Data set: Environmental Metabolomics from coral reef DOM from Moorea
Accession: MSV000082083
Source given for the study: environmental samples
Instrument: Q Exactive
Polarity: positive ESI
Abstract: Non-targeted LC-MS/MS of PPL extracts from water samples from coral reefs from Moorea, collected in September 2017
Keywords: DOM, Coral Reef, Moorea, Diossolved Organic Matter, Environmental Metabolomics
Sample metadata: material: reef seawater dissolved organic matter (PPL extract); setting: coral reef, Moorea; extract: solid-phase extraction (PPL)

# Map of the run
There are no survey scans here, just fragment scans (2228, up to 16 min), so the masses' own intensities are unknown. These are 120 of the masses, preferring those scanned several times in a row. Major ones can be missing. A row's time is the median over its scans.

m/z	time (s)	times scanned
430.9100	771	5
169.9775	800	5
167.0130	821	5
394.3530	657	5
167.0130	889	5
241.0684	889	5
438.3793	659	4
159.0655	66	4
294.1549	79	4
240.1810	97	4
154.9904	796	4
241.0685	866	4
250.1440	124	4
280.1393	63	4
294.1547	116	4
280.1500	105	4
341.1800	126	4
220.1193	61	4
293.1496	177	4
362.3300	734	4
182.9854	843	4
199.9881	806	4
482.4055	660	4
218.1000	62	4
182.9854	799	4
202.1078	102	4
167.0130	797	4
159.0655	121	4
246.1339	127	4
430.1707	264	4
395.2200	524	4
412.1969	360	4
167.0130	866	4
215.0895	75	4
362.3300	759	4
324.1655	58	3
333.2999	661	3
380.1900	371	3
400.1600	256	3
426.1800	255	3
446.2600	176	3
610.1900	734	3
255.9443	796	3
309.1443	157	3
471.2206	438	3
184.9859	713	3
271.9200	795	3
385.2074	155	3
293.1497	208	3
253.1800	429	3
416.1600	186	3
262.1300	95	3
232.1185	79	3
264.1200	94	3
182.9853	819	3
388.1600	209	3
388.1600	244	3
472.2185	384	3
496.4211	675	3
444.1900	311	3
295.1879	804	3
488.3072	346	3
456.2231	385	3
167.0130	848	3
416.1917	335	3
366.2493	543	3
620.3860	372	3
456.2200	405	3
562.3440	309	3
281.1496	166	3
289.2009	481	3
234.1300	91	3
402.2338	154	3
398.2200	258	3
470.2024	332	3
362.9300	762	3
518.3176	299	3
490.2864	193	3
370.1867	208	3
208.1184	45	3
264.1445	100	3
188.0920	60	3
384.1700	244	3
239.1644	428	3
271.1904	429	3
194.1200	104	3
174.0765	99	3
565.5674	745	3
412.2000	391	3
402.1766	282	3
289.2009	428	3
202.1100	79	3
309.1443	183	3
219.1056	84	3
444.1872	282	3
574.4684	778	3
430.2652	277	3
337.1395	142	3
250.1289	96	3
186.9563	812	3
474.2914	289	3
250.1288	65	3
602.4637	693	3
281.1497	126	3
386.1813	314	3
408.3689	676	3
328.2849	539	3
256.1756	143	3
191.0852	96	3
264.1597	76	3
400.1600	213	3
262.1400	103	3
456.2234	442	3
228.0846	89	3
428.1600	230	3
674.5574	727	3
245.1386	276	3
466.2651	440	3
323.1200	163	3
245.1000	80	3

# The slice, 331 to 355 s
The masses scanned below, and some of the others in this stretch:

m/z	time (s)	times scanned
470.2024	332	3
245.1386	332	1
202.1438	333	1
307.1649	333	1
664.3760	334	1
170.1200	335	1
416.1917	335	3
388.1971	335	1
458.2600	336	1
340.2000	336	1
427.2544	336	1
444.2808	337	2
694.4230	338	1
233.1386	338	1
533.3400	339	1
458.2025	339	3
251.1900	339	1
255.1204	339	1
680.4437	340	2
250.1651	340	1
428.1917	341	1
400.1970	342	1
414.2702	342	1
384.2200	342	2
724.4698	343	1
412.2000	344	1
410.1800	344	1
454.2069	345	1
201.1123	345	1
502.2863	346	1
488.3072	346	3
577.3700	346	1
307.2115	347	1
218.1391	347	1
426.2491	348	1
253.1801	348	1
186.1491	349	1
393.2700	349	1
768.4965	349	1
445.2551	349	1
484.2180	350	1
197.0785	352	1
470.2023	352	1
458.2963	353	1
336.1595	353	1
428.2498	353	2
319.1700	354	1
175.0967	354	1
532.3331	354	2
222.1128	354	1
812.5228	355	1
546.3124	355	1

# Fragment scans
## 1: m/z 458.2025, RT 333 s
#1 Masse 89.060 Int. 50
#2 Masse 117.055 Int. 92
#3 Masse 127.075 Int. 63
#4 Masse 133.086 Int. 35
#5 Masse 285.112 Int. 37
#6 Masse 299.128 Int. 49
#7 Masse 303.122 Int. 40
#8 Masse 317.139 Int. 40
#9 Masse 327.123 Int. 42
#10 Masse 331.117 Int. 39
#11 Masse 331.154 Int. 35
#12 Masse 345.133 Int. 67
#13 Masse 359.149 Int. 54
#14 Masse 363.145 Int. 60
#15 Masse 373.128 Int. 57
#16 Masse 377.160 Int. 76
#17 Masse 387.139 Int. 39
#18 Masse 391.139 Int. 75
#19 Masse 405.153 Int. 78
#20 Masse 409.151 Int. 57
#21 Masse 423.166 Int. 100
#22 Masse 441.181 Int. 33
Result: C21H32NO10+; most likely C21H28O10 as [M+NH4]+. No structure assigned. Confidence 0.95.
Annotated peaks:
- 423.166 C21H27O9+ (loss of H2O + NH3)
- 391.139 C20H23O8+
- 377.160 C20H25O7+
- 373.128 C20H21O7+
- 363.145 C19H23O7+
- 359.149 C20H23O6+
- 345.133 C19H21O6+
- 331.154 C19H23O5+
- 331.117 C18H19O6+
- 327.123 C19H19O5+
- 317.139 C18H21O5+
- 299.128 C18H19O4+
- 133.086 C6H13O3+
- 127.075 C7H11O2+
- 117.055 C5H9O3+
- 89.060 C4H9O2+

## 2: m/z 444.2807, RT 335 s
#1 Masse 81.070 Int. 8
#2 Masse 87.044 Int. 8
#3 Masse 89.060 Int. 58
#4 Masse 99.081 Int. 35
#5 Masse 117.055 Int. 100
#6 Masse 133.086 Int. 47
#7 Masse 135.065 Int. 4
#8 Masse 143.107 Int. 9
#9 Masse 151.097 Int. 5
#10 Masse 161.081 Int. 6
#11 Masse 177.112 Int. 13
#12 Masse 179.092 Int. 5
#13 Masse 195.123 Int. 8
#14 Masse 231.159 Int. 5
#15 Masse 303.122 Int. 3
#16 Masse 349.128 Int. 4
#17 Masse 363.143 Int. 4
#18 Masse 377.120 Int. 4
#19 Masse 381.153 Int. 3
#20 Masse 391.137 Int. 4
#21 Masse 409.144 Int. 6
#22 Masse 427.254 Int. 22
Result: C19H42NO10+; most likely C19H38O10 as [M+NH4]+. No structure assigned. Confidence 0.97.
Annotated peaks:
- 427.254 C19H39O10+ (loss of NH3)
- 231.159 C12H23O4+
- 195.123 C8H19O5+
- 179.092 C7H15O5+
- 177.112 C8H17O4+
- 161.081 C7H13O4+
- 151.097 C6H15O4+
- 143.107 C8H15O2+
- 133.086 C6H13O3+
- 117.055 C5H9O3+
- 99.081 C6H11O+
- 89.060 C4H9O2+
- 87.044 C4H7O2+
- 81.070 C6H9+

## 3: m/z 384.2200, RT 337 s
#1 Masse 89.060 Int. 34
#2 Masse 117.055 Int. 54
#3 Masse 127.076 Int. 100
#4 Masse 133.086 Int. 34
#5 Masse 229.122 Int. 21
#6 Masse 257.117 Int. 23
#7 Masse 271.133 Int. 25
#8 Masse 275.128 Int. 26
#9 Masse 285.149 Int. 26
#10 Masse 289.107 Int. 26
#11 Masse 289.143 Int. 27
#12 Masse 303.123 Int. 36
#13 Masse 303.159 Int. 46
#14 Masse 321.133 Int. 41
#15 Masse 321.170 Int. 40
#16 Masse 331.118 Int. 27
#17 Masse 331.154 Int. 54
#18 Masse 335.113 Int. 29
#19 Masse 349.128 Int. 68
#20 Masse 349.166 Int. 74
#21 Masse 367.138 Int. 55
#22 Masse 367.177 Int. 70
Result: Small ions: 133.086 C6H13O3+, 127.076 C7H11O2+, 117.055 C5H9O3+, 89.060 C4H9O2+. Commonly read as 133.086 (polyethylene glycol unit), 89.060 (polyethylene glycol unit), though other structures fit. No formula scored well. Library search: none.

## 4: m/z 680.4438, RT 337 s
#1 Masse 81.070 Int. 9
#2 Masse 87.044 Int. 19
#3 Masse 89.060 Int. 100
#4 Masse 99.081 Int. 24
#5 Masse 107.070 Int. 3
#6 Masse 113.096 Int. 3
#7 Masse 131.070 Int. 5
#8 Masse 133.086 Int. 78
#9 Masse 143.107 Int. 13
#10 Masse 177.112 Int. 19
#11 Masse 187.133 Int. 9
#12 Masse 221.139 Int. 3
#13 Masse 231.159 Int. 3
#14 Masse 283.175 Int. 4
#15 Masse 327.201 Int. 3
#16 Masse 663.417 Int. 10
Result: [M+NH4]+ of C30H62O15; a weak lead is OCCOCCOCCOCCOCCOCCOCCCCOCCOCCOCCOCCOCCOCCOCCO or something close to it. Confidence 0.52. Likely class: Organooxygen compounds.
Annotated peaks:
- 663.417 C30H63O15+ (loss of NH3)
- 283.175 C12H27O7+
- 187.133 C10H19O3+
- 177.112 C8H17O4+
- 143.107 C8H15O2+
- 133.086 C6H13O3+
- 131.070 C6H11O3+
- 99.081 C6H11O+
- 89.060 C4H9O2+
- 87.044 C4H7O2+
- 81.070 C6H9+

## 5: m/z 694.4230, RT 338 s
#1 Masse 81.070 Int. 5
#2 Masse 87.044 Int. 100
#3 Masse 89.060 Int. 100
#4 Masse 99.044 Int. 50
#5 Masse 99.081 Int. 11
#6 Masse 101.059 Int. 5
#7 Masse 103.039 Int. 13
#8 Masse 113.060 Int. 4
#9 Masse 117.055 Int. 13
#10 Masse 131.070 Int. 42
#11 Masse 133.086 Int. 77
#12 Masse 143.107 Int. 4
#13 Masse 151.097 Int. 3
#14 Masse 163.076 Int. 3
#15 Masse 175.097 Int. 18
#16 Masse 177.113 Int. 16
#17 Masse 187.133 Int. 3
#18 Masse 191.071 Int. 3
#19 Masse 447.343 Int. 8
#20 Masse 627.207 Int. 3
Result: C30H64NO16+; most likely C30H60O16 as [M+NH4]+. No structure assigned. A better scan would help confirm this. Confidence 0.71.
Annotated peaks:
- 177.113 C8H17O4+
- 175.097 C8H15O4+
- 143.107 C8H15O2+
- 133.086 C6H13O3+
- 131.070 C6H11O3+
- 117.055 C5H9O3+
- 103.039 C4H7O3+
- 101.059 C5H9O2+
- 99.081 C6H11O+
- 99.044 C5H7O2+
- 89.060 C4H9O2+
- 87.044 C4H7O2+
- 81.070 C6H9+

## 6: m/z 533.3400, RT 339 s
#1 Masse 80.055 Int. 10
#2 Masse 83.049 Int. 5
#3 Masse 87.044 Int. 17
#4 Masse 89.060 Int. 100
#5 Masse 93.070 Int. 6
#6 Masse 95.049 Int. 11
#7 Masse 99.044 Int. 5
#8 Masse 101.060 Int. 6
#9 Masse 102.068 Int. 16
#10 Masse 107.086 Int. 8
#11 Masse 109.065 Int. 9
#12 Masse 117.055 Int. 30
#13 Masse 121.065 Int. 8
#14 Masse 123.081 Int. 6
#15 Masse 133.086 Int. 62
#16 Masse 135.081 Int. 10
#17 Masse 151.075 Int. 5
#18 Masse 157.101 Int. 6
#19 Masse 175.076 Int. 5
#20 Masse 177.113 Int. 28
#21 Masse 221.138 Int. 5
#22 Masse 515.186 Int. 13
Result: Small ions: 157.101 C12H13+, 135.081 C9H11O+, 133.086 C6H13O3+, 123.081 C8H11O+, 121.065 C8H9O+, 117.055 C5H9O3+, 109.065 C7H9O+, 107.086 C8H11+, 101.060 C5H9O2+, 99.044 C5H7O2+, 95.049 C6H7O+, 93.070 C7H9+, 89.060 C4H9O2+, 87.044 C4H7O2+, 83.049 C5H7O+. Commonly read as 133.086 (polyethylene glycol unit), 89.060 (polyethylene glycol unit), though other structures fit. No formula scored well. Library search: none.

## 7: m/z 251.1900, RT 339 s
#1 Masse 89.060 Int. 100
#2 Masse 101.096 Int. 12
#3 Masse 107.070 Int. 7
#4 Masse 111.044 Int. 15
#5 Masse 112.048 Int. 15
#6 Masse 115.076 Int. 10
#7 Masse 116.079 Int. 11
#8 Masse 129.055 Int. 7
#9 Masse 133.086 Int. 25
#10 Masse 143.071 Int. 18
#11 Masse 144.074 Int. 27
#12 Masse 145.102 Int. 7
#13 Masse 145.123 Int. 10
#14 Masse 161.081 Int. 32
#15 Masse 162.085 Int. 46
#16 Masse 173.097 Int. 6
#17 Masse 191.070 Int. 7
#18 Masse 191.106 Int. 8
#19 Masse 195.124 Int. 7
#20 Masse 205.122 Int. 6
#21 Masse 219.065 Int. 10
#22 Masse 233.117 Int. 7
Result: Small ions: 101.096 C6H13O+. No formula scored well. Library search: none.

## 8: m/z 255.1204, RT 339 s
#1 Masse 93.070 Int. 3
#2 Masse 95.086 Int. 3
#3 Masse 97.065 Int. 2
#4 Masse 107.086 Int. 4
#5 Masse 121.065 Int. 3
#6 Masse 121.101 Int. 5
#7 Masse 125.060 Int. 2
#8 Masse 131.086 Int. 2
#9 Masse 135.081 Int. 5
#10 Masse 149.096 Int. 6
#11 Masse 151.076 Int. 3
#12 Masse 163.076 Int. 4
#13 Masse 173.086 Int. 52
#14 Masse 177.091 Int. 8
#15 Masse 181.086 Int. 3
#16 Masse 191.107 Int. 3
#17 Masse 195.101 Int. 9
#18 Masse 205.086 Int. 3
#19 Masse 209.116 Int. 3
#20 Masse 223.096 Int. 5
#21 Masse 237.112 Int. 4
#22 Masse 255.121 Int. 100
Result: Best ion formula, uncertain: C11H20NaO5+. A better scan would help confirm this.

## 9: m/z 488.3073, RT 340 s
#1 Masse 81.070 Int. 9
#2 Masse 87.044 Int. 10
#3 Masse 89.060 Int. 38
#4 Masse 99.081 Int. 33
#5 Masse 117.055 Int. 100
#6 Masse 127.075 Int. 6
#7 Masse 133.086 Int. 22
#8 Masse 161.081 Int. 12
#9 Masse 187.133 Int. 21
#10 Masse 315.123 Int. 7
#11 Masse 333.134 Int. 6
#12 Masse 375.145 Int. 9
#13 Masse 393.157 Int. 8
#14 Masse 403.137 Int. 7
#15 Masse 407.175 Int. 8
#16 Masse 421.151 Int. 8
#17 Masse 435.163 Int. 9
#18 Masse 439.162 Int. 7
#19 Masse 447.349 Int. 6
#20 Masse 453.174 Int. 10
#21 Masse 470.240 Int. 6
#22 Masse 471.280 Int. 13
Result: C21H46NO11+; most likely C21H42O11 as [M+NH4]+. No structure assigned. Confidence 0.90.
Annotated peaks:
- 471.280 C21H43O11+ (loss of NH3)
- 187.133 C10H19O3+
- 161.081 C7H13O4+
- 133.086 C6H13O3+
- 127.075 C7H11O2+
- 117.055 C5H9O3+
- 99.081 C6H11O+
- 89.060 C4H9O2+
- 87.044 C4H7O2+
- 81.070 C6H9+

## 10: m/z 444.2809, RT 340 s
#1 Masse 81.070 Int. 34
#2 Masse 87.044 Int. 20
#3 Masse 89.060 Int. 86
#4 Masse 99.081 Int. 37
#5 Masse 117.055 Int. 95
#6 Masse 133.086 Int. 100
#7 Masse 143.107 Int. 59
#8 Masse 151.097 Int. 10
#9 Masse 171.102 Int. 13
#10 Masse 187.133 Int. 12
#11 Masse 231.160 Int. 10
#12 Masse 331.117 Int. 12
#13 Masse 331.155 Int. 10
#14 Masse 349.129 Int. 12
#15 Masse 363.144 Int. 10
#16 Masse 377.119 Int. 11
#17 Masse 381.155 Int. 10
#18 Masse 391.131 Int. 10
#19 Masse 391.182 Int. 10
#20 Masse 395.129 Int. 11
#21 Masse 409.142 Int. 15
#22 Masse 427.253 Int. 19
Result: C19H42NO10+; most likely C19H38O10 as [M+NH4]+. No structure assigned. Confidence 0.97.
Annotated peaks:
- 427.253 C19H39O10+ (loss of NH3)
- 231.160 C12H23O4+
- 187.133 C10H19O3+
- 171.102 C9H15O3+
- 151.097 C6H15O4+
- 143.107 C8H15O2+
- 133.086 C6H13O3+
- 117.055 C5H9O3+
- 99.081 C6H11O+
- 89.060 C4H9O2+
- 87.044 C4H7O2+
- 81.070 C6H9+

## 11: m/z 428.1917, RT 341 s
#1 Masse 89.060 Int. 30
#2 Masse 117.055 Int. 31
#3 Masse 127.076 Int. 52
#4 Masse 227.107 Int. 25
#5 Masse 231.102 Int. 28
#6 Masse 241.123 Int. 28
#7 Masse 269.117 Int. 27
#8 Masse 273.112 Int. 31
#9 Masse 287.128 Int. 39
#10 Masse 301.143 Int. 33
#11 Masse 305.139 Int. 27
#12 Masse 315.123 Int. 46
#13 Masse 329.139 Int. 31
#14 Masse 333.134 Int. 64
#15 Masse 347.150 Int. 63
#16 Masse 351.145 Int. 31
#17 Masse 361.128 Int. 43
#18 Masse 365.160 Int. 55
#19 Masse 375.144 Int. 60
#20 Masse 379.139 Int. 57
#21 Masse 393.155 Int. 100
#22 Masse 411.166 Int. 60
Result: C20H30NO9+; most likely C20H26O9 as [M+NH4]+. No structure assigned. Confidence 0.95.
Annotated peaks:
- 411.166 C20H27O9+ (loss of NH3)
- 393.155 C20H25O8+ (loss of H2O + NH3)
- 379.139 C19H23O8+
- 375.144 C20H23O7+ (loss of 2 H2O + NH3)
- 365.160 C19H25O7+ (loss of CH5NO2)
- 361.128 C19H21O7+
- 351.145 C18H23O7+ (loss of C2H7NO2)
- 347.150 C19H23O6+
- 333.134 C18H21O6+
- 329.139 C19H21O5+
- 315.123 C18H19O5+
- 305.139 C17H21O5+
- 301.143 C18H21O4+
- 287.128 C17H19O4+
- 269.117 C17H17O3+
- 231.102 C14H15O3+
- 227.107 C15H15O2+
- 127.076 C7H11O2+
- 117.055 C5H9O3+
- 89.060 C4H9O2+

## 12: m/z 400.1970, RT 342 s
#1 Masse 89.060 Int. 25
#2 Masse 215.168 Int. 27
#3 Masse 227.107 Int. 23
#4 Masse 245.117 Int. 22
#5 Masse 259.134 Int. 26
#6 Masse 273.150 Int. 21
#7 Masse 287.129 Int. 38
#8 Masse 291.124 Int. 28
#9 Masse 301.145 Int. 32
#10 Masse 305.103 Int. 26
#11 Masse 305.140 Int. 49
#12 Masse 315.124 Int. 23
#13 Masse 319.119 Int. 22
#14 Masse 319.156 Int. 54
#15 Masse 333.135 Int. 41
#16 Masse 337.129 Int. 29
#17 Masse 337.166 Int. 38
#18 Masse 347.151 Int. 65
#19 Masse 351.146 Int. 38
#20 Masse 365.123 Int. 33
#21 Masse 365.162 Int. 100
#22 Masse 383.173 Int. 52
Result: C19H30NO8+; most likely C19H26O8 as [M+NH4]+. No structure assigned.

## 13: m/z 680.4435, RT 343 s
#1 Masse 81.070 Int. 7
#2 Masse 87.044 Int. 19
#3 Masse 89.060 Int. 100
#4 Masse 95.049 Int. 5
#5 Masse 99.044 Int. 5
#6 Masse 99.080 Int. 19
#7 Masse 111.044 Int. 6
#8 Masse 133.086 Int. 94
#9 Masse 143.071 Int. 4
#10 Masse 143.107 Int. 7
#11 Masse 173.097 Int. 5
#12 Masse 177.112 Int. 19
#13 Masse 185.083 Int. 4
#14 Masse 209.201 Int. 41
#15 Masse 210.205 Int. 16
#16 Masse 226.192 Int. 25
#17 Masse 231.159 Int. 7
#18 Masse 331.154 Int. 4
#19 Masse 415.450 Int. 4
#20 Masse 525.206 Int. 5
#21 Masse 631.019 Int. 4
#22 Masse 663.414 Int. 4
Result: C30H66NO15+; most likely C30H62O15 as [M+NH4]+. No structure assigned. Confidence 0.92. Likely class: Organooxygen compounds.
Candidates for C30H62O15 [M+NH4]+, with the chance of each:
- CCC(COCCOCCOCCOCCO)(COCCOCCOCCOCCO)COCCOCCOCCOCCO (in silico) (10%)
- OCCOCCOCCOCCOCCOCCOCCCCOCCOCCOCCOCCOCCOCCOCCO (4%)
- something else (86%)
Annotated peaks:
- 663.414 C30H63O15+ (loss of NH3)
- 331.154 C19H23O5+
- 231.159 C12H23O4+
- 177.112 C8H17O4+
- 173.097 C12H13O+
- 143.107 C8H15O2+
- 143.071 C7H11O3+
- 133.086 C6H13O3+
- 111.044 C6H7O2+
- 99.080 C6H11O+
- 99.044 C5H7O2+
- 95.049 C6H7O+
- 89.060 C4H9O2+
- 87.044 C4H7O2+
- 81.070 C6H9+

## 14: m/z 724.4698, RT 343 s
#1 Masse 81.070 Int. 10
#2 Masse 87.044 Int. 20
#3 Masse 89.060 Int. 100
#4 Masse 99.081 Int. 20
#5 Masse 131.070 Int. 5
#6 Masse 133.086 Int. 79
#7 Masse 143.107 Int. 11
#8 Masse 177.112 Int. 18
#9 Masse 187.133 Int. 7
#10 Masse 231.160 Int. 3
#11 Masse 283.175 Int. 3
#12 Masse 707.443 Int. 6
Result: Best ion formula, uncertain: C32H70NO16+. Confidence 0.59.
Candidates for C32H66O16 [M+NH4]+, with the chance of each:
- OCCOCCOCCOCCOCCOCCOCCOCCCCOCCOCCOCCOCCOCCOCCOCCO (in silico) (11%)
- CCOCCOCCOCCOCCOCCOCCOCCOCCOCCOCCOCCOCCOCCOCCOCCO (4%)
- something else (85%)
Annotated peaks:
- 707.443 C32H67O16+ (loss of NH3)
- 187.133 C10H19O3+
- 177.112 C8H17O4+
- 143.107 C8H15O2+
- 133.086 C6H13O3+
- 131.070 C6H11O3+
- 99.081 C6H11O+
- 89.060 C4H9O2+
- 87.044 C4H7O2+
- 81.070 C6H9+

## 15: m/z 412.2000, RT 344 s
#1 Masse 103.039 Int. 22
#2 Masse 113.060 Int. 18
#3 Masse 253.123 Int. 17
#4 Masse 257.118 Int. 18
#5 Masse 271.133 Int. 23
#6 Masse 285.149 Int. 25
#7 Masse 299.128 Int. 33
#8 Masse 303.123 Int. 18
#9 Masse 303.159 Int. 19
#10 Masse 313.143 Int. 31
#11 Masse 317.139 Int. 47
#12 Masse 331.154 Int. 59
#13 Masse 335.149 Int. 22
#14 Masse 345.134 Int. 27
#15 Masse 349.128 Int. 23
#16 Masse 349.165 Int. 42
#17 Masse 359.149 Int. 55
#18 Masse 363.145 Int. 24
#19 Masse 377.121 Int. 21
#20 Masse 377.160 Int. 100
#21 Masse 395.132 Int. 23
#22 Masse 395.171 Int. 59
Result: Small ions: 113.060 C6H9O2+, 103.039 C4H7O3+. No formula scored well. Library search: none.

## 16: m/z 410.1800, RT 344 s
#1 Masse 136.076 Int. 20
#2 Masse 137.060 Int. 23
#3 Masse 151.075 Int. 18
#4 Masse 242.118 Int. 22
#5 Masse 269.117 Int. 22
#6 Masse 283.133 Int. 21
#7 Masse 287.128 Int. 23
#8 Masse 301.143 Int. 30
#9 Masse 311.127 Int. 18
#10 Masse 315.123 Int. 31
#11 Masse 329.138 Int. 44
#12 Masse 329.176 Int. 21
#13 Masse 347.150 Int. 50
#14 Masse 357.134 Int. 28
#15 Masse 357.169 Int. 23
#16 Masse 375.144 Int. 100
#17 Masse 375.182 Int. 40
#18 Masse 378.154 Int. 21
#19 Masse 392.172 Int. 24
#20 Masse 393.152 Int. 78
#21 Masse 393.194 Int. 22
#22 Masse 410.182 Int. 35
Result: Ion formula C20H28NO8+; adduct and structure open. Confidence 1.00.
Annotated peaks:
- 410.182 C20H28NO8+ precursor
- 378.154 C19H24NO7+ (loss of CH4O)
- 375.144 C20H23O7+ (loss of H2O + NH3)
- 357.134 C20H21O6+ (loss of 2 H2O + NH3)
- 347.150 C19H23O6+ (loss of CH5NO2)
- 329.138 C19H21O5+
- 315.123 C18H19O5+
- 311.127 C19H19O4+
- 301.143 C18H21O4+
- 287.128 C17H19O4+
- 283.133 C18H19O3+
- 269.117 C17H17O3+
- 242.118 C15H16NO2+
- 151.075 C9H11O2+
- 137.060 C8H9O2+

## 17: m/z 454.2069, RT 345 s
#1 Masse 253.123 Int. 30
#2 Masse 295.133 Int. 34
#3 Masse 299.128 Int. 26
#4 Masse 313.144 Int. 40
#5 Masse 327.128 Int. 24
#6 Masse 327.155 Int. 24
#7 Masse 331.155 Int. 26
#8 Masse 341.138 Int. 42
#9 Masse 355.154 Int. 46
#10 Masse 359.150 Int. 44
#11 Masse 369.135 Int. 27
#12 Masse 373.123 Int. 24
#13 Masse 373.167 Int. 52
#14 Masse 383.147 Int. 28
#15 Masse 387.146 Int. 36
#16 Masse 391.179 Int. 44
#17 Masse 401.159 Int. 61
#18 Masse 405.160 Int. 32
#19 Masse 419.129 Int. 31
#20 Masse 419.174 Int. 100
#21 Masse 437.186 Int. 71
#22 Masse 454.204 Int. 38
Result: C22H32NO9+; most likely C22H28O9 as [M+NH4]+. No structure assigned.

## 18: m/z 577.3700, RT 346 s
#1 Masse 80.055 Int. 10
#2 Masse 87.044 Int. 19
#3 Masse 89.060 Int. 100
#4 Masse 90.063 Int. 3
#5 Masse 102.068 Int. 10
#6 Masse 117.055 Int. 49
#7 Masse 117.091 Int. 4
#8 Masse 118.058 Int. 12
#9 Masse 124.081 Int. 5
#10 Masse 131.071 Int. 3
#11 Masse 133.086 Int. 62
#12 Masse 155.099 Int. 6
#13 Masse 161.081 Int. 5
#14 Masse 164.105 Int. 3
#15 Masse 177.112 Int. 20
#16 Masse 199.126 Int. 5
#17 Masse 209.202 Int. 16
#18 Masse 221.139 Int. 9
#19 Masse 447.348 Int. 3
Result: Small ions: 133.086 C6H13O3+, 117.055 C5H9O3+, 89.060 C4H9O2+, 87.044 C4H7O2+. Commonly read as 133.086 (polyethylene glycol unit), 89.060 (polyethylene glycol unit), though other structures fit. Formula candidates: C28H53N2O10+ 0.38. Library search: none.

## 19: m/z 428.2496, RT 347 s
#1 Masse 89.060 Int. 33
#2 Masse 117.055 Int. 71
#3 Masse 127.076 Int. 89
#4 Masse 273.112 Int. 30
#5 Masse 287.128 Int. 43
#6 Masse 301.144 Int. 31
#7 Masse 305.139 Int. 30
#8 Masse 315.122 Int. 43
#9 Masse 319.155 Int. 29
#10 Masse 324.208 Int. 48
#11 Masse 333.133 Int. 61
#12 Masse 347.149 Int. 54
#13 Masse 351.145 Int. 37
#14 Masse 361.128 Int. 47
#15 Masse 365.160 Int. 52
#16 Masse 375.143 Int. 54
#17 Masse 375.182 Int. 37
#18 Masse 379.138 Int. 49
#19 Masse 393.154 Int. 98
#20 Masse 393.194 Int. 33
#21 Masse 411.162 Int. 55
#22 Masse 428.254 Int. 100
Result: Small ions: 127.076 C7H11O2+, 117.055 C5H9O3+, 89.060 C4H9O2+. Commonly read as 89.060 (polyethylene glycol unit), though other structures fit. No formula scored well. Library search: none.

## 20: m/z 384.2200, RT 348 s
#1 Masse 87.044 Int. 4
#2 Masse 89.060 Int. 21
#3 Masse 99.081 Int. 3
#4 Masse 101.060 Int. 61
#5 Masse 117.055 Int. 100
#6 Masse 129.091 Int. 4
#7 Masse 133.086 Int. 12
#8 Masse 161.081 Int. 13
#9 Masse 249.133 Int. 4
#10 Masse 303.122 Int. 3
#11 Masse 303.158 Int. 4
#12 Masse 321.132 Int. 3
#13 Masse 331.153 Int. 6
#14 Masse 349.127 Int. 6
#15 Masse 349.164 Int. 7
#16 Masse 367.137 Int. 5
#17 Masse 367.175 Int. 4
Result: Small ions: 161.081 C7H13O4+, 133.086 C6H13O3+, 117.055 C5H9O3+, 101.060 C5H9O2+, 89.060 C4H9O2+. Commonly read as 89.060 (polyethylene glycol unit), though other structures fit. Formula candidates: C20H34NO4S+ 0.28. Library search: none.

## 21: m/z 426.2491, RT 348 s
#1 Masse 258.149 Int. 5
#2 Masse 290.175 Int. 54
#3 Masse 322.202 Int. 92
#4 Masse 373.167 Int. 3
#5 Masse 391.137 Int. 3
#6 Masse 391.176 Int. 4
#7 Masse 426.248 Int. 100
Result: Best ion formula, uncertain: C22H36NO7+. The call may need more than this one scan. Confidence 0.61.
Annotated peaks:
- 426.248 C22H36NO7+ precursor
- 322.202 C18H28NO4+
- 290.175 C17H24NO3+

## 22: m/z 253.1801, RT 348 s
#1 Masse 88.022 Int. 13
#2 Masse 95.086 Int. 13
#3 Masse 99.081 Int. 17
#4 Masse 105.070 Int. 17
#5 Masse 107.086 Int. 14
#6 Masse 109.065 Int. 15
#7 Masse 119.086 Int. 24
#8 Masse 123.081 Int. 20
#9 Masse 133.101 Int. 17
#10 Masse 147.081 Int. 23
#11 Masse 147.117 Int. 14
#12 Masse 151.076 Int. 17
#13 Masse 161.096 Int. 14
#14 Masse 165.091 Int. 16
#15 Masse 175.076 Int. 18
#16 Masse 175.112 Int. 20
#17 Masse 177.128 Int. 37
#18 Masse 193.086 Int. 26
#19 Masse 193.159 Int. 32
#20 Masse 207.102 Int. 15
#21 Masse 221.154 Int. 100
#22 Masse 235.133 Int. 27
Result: C15H25O3+; most likely C15H24O3 as [M+H]+. No structure assigned. Confidence 0.88.
Annotated peaks:
- 221.154 C14H21O2+ (loss of CH4O)
- 193.159 C13H21O+ (loss of C2H4O2)
- 177.128 C12H17O+ (loss of C3H8O2)
- 175.112 C12H15O+
- 165.091 C10H13O2+ (loss of C5H12O)
- 151.076 C9H11O2+
- 147.117 C11H15+
- 133.101 C10H13+
- 123.081 C8H11O+
- 119.086 C9H11+
- 109.065 C7H9O+
- 107.086 C8H11+
- 105.070 C8H9+
- 99.081 C6H11O+
- 95.086 C7H11+

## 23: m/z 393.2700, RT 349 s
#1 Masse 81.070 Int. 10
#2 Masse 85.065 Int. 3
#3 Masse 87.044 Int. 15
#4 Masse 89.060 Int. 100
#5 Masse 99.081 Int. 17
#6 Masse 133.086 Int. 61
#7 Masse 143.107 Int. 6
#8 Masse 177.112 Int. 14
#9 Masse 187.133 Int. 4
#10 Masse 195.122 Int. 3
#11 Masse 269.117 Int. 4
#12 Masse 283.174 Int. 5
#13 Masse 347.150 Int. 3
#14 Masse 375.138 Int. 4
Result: Small ions: 143.107 C8H15O2+, 133.086 C6H13O3+, 99.081 C6H11O+, 89.060 C4H9O2+, 87.044 C4H7O2+, 81.070 C6H9+. Commonly read as 133.086 (polyethylene glycol unit), 89.060 (polyethylene glycol unit), though other structures fit. No formula scored well. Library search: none.

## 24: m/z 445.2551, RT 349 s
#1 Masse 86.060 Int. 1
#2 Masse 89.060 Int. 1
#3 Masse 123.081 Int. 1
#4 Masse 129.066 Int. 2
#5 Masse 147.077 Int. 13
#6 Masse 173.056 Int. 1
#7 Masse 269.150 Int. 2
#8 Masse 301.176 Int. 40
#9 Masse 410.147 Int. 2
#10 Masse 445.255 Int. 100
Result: Formula candidates: C21H37N2O8+ 0.56. If right, neutral C21H36N2O8, [M+H]+. Assuming C21H37N2O8+: assigned ions: 301.176 C14H25N2O5+, 147.077 C5H11N2O3+, 129.066 C5H9N2O2+. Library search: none.

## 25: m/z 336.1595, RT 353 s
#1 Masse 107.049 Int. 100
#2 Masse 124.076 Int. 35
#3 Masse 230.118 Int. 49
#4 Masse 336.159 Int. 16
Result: Ion formula C21H22NO3+; adduct and structure open. Confidence 1.00.
Annotated peaks:
- 336.159 C21H22NO3+ precursor
- 230.118 C14H16NO2+
- 124.076 C7H10NO+
- 107.049 C7H7O+

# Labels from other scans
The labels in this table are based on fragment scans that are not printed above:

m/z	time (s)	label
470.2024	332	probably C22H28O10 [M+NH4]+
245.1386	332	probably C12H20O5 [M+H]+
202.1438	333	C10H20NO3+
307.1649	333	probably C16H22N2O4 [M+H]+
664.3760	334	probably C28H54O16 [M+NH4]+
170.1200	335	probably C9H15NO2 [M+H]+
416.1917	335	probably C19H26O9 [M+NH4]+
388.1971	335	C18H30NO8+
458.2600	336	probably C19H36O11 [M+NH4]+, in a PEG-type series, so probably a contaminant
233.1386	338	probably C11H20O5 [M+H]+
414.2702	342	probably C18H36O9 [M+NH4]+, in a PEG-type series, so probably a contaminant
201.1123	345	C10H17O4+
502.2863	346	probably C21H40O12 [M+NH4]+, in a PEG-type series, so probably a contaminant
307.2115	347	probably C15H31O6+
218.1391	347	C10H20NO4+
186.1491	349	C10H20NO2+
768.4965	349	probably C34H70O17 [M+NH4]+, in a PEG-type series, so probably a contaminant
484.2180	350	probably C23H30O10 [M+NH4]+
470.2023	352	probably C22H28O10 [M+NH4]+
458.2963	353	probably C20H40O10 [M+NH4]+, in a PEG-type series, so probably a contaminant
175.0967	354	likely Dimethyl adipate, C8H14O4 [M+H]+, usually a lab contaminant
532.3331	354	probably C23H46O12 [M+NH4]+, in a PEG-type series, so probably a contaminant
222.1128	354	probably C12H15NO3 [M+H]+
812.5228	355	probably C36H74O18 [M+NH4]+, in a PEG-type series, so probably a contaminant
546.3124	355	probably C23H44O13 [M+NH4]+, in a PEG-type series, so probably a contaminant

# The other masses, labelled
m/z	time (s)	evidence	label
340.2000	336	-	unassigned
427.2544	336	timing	probably [M+H]+ of the molecule that gives 444.2808 (C19H38O10), in a PEG-type series, so probably a contaminant
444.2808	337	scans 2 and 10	probably C19H38O10 [M+NH4]+, in a PEG-type series, so probably a contaminant
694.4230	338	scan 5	probably C30H60O16 [M+NH4]+, in a PEG-type series, so probably a contaminant
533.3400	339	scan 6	unassigned
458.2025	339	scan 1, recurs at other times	probably C21H28O10 [M+NH4]+ (perhaps background, or a peak's tail)
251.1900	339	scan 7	unassigned
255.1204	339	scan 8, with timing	probably [M+Na]+ of the molecule that gives 233.1386 (C11H20O5)
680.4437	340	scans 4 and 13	tentatively OCCOCCOCCOCCOCCOCCOCCCCOCCOCCOCCOCCOCCOCCOCCO or an isomer, C30H62O15 [M+NH4]+, usually a lab contaminant
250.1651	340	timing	probably [M+NH4]+ of the molecule that gives 233.1386 (C11H20O5)
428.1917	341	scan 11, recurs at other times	probably C20H26O9 [M+NH4]+ (perhaps background, or a peak's tail)
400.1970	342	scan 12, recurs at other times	probably C19H26O8 [M+NH4]+ (perhaps background, or a peak's tail)
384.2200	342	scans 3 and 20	unassigned
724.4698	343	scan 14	tentatively C32H70NO16+, in a PEG-type series, so probably a contaminant
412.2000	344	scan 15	unassigned
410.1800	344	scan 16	C20H28NO8+
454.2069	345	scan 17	probably C22H28O9 [M+NH4]+
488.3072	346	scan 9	probably C21H42O11 [M+NH4]+, in a PEG-type series, so probably a contaminant
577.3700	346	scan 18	unassigned
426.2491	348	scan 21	tentatively C22H36NO7+
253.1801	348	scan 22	probably C15H24O3 [M+H]+
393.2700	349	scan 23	unassigned
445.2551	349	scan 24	unassigned
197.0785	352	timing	probably [M+Na]+ of the molecule that gives 175.0967 (likely Dimethyl adipate), usually a lab contaminant
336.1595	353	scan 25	C21H22NO3+
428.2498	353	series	likely an ethoxylated polymer, in a series 44.026 Da apart in neutral mass
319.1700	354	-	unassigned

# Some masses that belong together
- At 337 s, 2 masses probably come from one molecule, C19H38O10, in a PEG-type series, so probably a contaminant: 444.2808 [M+NH4]+ and 427.2544 [M+H]+.
- At 338 s, 3 masses probably come from one molecule, C11H20O5: 233.1386 [M+H]+, 255.1204 [M+Na]+ and 250.1651 [M+NH4]+.
- At 354 s, 2 masses probably come from one molecule, likely Dimethyl adipate (C8H14O4), usually a lab contaminant: 175.0967 [M+H]+ and 197.0785 [M+Na]+.